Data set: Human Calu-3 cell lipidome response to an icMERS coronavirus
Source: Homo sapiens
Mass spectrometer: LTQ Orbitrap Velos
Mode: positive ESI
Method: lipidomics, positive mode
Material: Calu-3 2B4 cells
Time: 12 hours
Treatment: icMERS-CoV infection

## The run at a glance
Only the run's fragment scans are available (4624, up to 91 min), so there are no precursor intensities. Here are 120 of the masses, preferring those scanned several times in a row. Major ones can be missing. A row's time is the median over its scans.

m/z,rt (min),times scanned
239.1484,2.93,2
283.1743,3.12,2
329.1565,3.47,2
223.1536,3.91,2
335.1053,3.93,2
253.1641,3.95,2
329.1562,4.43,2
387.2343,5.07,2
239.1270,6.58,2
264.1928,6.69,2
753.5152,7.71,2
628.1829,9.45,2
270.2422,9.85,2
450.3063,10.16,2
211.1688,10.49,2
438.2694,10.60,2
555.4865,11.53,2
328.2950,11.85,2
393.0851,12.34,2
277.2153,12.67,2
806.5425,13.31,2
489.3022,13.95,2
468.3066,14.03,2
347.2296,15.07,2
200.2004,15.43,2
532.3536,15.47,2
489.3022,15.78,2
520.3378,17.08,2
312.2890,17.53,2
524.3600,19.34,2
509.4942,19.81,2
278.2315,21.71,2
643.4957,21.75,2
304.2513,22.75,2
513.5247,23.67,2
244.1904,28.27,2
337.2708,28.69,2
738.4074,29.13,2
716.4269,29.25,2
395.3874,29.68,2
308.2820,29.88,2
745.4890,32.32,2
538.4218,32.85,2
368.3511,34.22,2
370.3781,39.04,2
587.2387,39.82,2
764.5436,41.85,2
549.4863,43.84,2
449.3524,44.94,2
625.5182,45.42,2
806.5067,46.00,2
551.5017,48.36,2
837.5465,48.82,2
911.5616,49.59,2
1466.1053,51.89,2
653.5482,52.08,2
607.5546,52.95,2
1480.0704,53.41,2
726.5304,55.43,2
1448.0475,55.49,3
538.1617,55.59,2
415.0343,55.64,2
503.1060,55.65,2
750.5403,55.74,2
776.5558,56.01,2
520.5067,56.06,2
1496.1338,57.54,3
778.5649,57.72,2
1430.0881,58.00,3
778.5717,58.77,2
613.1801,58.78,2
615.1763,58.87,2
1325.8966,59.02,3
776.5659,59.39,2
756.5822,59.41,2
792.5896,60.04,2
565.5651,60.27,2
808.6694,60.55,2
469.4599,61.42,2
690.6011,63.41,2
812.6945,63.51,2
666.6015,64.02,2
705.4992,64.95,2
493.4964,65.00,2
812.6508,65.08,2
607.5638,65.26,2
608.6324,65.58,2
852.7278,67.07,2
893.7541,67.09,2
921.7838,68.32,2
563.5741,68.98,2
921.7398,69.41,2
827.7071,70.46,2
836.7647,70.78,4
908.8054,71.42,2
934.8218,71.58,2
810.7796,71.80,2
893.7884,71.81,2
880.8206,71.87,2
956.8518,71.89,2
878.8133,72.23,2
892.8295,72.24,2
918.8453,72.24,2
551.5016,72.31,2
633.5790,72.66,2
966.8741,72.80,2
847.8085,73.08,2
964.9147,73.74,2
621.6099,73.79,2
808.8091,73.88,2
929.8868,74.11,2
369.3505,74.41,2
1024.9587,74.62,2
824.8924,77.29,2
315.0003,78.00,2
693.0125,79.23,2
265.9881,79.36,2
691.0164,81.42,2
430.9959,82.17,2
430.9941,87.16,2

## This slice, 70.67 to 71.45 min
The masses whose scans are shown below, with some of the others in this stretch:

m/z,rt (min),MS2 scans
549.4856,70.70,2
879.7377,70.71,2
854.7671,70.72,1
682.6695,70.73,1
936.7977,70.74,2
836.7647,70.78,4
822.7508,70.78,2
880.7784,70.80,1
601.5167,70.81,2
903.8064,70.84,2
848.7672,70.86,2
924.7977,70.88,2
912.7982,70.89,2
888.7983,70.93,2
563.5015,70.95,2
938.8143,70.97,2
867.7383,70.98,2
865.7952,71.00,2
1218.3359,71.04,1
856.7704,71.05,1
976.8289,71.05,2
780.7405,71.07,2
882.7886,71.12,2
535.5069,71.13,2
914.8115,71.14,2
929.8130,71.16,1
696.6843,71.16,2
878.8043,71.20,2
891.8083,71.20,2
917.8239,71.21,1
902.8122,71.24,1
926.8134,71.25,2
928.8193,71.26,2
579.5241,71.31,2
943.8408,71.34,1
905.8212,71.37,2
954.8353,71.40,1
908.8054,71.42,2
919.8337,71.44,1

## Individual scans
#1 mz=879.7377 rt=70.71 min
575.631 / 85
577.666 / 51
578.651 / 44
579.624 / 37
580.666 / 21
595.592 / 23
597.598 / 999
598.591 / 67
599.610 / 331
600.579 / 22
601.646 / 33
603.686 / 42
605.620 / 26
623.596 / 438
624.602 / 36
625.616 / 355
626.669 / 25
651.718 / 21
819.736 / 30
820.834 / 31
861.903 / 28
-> Likely formula C55H100O6 ([M+Na]+, ion C55H100NaO6+). Class: Glycerolipids. This scan alone may not settle the call.
Peaks:
- 625.616: C40H81O4+
- 623.596: C40H79O4+
- 599.610: C40H80NaO+
- 597.598: C42H77O+
- 577.666: C41H85+

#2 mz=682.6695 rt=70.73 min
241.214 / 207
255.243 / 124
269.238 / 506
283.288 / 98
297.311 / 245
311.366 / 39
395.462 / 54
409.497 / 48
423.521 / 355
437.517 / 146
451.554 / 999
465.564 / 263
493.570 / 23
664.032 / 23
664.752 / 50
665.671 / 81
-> Composition C43H88NO4+; not identified further. This scan alone may not settle the call.

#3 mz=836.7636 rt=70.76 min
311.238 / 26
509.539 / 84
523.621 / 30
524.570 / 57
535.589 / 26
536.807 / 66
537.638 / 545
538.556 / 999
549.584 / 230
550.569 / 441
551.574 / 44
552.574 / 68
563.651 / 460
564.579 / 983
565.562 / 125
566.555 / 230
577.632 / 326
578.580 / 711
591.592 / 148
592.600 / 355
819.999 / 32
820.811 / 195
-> Tentative composition C52H102NO6+. This scan alone may not settle the call.

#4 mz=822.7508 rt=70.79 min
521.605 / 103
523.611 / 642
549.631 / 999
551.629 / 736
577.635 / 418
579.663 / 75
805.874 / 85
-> Tentative composition C51H100NO6+. This scan alone may not settle the call.

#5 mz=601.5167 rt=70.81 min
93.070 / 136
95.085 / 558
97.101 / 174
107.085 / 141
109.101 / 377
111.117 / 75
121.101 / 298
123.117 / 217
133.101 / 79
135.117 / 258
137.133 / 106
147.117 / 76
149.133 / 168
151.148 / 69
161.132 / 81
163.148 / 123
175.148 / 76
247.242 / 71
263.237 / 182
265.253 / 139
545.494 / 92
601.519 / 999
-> Tentative composition C39H69O4+.
Peaks:
- 601.519: precursor
- 545.494: C36H65O3+ loss of C3H4O
- 265.253: C18H33O+
- 263.237: C18H31O+
- 247.242: C18H31+
- 175.148: C13H19+
- 163.148: C12H19+
- 161.132: C12H17+
- 151.148: C11H19+
- 149.133: C11H17+
- 147.117: C11H15+
- 137.133: C10H17+
- 135.117: C10H15+
- 133.101: C10H13+
- 123.117: C9H15+
- 121.101: C9H13+
- 111.117: C8H15+
- 109.101: C8H13+
- 107.085: C8H11+
- 97.101: C7H13+
- 95.085: C7H11+
- 93.070: C7H9+

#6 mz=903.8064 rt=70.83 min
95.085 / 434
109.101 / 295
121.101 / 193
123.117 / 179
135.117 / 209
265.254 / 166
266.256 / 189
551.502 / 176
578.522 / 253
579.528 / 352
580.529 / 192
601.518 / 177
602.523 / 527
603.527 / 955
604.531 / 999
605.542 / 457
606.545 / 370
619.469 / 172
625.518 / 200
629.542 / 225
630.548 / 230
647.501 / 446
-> Tentative composition C56H107N2O6+. Another ion of the same compound would help confirm this.
Peaks:
- 630.548: C40H72NO4+
- 625.518: C36H69N2O6+
- 606.545: C38H72NO4+
- 604.531: C38H70NO4+
- 580.529: C36H70NO4+
- 551.502: C35H67O4+
- 265.254: C18H33O+
- 135.117: C10H15+
- 123.117: C9H15+
- 121.101: C9H13+
- 109.101: C8H13+
- 95.085: C7H11+

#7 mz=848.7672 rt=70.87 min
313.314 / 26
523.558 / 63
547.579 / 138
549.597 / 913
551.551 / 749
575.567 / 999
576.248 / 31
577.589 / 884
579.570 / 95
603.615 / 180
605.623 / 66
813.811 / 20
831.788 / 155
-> Tentative composition C53H102NO6+.

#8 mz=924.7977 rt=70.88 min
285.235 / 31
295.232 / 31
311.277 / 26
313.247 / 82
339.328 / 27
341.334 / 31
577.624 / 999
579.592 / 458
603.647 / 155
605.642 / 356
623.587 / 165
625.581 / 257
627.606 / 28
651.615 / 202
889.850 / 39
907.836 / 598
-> Tentative composition C59H106NO6+.

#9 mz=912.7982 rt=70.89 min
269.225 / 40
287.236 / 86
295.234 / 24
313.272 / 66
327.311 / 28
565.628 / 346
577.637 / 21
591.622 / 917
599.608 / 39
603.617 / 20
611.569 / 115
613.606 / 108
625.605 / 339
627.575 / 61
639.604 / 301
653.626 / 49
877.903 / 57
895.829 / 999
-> Composition C58H106NO6+; not identified further. This scan alone may not settle the call. Some main peaks are unassigned, so the spectrum may be mixed.

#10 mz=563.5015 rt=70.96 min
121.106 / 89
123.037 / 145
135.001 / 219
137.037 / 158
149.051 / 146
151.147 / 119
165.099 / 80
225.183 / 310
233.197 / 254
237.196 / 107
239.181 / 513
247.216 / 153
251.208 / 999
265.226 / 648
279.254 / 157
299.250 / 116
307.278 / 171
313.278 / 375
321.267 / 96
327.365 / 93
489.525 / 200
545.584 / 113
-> Composition C36H67O4+; not identified further. This scan alone may not settle the call.

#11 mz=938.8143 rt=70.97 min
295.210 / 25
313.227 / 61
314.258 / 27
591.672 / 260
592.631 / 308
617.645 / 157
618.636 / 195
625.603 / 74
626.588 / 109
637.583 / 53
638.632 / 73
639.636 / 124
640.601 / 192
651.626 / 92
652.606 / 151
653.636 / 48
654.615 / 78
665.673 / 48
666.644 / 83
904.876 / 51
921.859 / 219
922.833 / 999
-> Tentative composition C60H108NO6+.

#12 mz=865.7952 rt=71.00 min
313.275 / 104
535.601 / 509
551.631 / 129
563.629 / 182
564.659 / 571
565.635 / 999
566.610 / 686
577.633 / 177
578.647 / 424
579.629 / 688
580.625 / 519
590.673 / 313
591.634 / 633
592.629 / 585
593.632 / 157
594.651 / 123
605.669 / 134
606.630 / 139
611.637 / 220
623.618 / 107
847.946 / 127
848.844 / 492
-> Tentative composition C53H105N2O6+. Another ion of the same compound would help confirm this.
Peaks:
- 605.669: C41H85N2+
- 313.275: C19H37O3+

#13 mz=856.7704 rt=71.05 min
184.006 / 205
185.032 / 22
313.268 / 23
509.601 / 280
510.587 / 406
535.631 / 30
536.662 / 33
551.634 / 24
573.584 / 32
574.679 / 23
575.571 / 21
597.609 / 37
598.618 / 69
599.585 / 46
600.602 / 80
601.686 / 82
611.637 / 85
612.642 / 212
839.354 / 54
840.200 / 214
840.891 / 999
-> Tentative composition C55H102NO5+. This scan alone may not settle the call. Some main peaks are unassigned, so the spectrum may be mixed.

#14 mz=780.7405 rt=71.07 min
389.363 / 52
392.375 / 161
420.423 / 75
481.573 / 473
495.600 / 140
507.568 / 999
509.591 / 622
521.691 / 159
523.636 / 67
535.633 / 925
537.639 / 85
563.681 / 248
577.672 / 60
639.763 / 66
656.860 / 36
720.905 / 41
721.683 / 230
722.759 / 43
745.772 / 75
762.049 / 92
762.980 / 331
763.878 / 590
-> Tentative composition C49H98NO5+.

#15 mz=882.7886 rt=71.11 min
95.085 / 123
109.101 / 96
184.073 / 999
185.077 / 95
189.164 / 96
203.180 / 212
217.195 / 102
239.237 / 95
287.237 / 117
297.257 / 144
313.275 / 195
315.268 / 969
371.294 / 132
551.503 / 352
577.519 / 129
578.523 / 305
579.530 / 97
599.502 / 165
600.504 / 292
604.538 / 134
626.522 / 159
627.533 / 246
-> Low-mass fragments fit 109.101 C8H13+, 95.085 C7H11+.

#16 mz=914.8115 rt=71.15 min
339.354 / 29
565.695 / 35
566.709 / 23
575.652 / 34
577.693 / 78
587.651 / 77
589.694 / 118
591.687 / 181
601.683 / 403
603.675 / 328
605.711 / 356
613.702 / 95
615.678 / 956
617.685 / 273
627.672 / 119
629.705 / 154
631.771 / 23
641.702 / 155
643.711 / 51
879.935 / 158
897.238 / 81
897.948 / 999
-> Tentative composition C58H108NO6+.

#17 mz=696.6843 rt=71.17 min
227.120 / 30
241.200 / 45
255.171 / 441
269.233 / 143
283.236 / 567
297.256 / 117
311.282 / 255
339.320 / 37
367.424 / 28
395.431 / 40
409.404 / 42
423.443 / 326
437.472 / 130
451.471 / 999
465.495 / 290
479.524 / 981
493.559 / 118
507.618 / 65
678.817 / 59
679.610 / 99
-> Tentative composition C44H90NO4+.

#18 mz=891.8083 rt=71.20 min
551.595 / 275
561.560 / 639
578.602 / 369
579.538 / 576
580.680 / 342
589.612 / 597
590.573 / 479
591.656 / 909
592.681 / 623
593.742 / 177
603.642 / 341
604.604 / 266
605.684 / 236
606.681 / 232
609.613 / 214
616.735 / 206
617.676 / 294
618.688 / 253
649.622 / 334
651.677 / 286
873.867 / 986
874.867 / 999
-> Tentative composition C55H107N2O6+. Another ion of the same compound would help confirm this.

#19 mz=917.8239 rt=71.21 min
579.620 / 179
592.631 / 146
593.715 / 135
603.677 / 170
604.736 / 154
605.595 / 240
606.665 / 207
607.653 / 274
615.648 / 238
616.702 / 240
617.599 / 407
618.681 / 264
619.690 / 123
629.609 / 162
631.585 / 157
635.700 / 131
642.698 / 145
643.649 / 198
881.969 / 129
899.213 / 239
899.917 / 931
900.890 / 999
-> Tentative composition C57H109N2O6+. This scan alone may not settle the call.

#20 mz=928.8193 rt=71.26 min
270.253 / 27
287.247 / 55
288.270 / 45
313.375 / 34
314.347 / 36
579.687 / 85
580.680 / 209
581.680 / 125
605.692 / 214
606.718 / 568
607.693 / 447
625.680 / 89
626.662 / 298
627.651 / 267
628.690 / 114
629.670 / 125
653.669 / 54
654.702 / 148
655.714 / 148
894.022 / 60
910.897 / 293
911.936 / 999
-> Composition C59H108NO6+; not identified further. What was isolated is the M+2 isotope of that ion.

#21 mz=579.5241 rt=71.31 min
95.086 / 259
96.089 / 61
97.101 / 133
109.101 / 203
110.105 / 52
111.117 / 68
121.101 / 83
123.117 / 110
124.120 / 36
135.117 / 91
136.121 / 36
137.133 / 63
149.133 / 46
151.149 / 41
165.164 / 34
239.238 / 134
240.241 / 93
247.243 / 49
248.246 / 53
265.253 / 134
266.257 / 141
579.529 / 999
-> Low-mass fragments fit 165.164 C12H21+, 151.149 C11H19+, 149.133 C11H17+, 137.133 C10H17+, 135.117 C10H15+, 123.117 C9H15+, 121.101 C9H13+, 111.117 C8H15+, 109.101 C8H13+, 97.101 C7H13+, 95.086 C7H11+.

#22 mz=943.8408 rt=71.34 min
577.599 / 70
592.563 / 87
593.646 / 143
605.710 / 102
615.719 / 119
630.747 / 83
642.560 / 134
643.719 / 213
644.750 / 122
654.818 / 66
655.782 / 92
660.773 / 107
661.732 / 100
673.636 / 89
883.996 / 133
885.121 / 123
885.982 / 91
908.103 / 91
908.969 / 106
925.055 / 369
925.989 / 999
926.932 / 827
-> Tentative composition C59H111N2O6+. Another ion of the same compound would help confirm this.

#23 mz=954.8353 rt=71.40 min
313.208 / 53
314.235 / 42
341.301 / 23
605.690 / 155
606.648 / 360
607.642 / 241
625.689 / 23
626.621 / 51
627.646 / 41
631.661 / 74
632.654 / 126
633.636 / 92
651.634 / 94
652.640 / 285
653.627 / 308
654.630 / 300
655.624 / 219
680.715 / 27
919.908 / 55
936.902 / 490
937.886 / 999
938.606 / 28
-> Tentative composition C61H110NO6+. What was isolated is the M+2 isotope of that ion.

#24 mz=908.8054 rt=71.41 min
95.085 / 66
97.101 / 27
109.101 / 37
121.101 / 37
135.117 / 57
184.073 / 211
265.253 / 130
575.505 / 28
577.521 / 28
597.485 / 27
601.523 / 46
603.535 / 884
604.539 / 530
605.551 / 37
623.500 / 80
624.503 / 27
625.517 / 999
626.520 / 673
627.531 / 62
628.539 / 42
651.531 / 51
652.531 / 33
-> Low-mass fragments fit 135.117 C10H15+, 95.085 C7H11+.

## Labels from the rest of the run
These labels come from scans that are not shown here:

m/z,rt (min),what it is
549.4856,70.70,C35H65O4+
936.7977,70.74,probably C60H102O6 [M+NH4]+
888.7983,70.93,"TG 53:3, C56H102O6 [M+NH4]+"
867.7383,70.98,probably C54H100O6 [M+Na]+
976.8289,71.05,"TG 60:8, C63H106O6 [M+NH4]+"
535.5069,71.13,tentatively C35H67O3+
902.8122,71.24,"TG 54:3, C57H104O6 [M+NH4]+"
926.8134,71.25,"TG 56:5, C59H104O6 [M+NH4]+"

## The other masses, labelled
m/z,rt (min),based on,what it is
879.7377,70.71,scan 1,probably C55H100O6 [M+Na]+
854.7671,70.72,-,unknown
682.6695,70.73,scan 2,probably C43H88NO4+
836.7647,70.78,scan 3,tentatively C52H102NO6+
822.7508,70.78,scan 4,tentatively C51H100NO6+
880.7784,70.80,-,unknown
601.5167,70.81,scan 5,tentatively C39H69O4+
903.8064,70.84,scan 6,tentatively C56H107N2O6+
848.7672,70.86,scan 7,tentatively C53H102NO6+
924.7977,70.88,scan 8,tentatively C59H106NO6+
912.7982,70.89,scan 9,probably C58H106NO6+ (the spectrum may be mixed)
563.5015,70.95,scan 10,probably C36H67O4+
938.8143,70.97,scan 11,tentatively C60H108NO6+
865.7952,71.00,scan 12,tentatively C53H105N2O6+
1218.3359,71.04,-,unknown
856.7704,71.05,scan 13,tentatively C55H102NO5+ (the spectrum may be mixed)
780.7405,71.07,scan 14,tentatively C49H98NO5+
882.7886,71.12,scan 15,unknown
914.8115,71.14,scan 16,tentatively C58H108NO6+
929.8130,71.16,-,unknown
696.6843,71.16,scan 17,tentatively C44H90NO4+
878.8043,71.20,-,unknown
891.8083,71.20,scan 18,tentatively C55H107N2O6+
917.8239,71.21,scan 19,tentatively C57H109N2O6+
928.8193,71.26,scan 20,perhaps an isotope peak of C59H108NO6+
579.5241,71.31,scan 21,unknown
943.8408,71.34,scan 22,tentatively C59H111N2O6+
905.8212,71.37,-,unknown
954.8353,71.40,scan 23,perhaps an isotope peak of C61H110NO6+
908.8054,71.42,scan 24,unknown
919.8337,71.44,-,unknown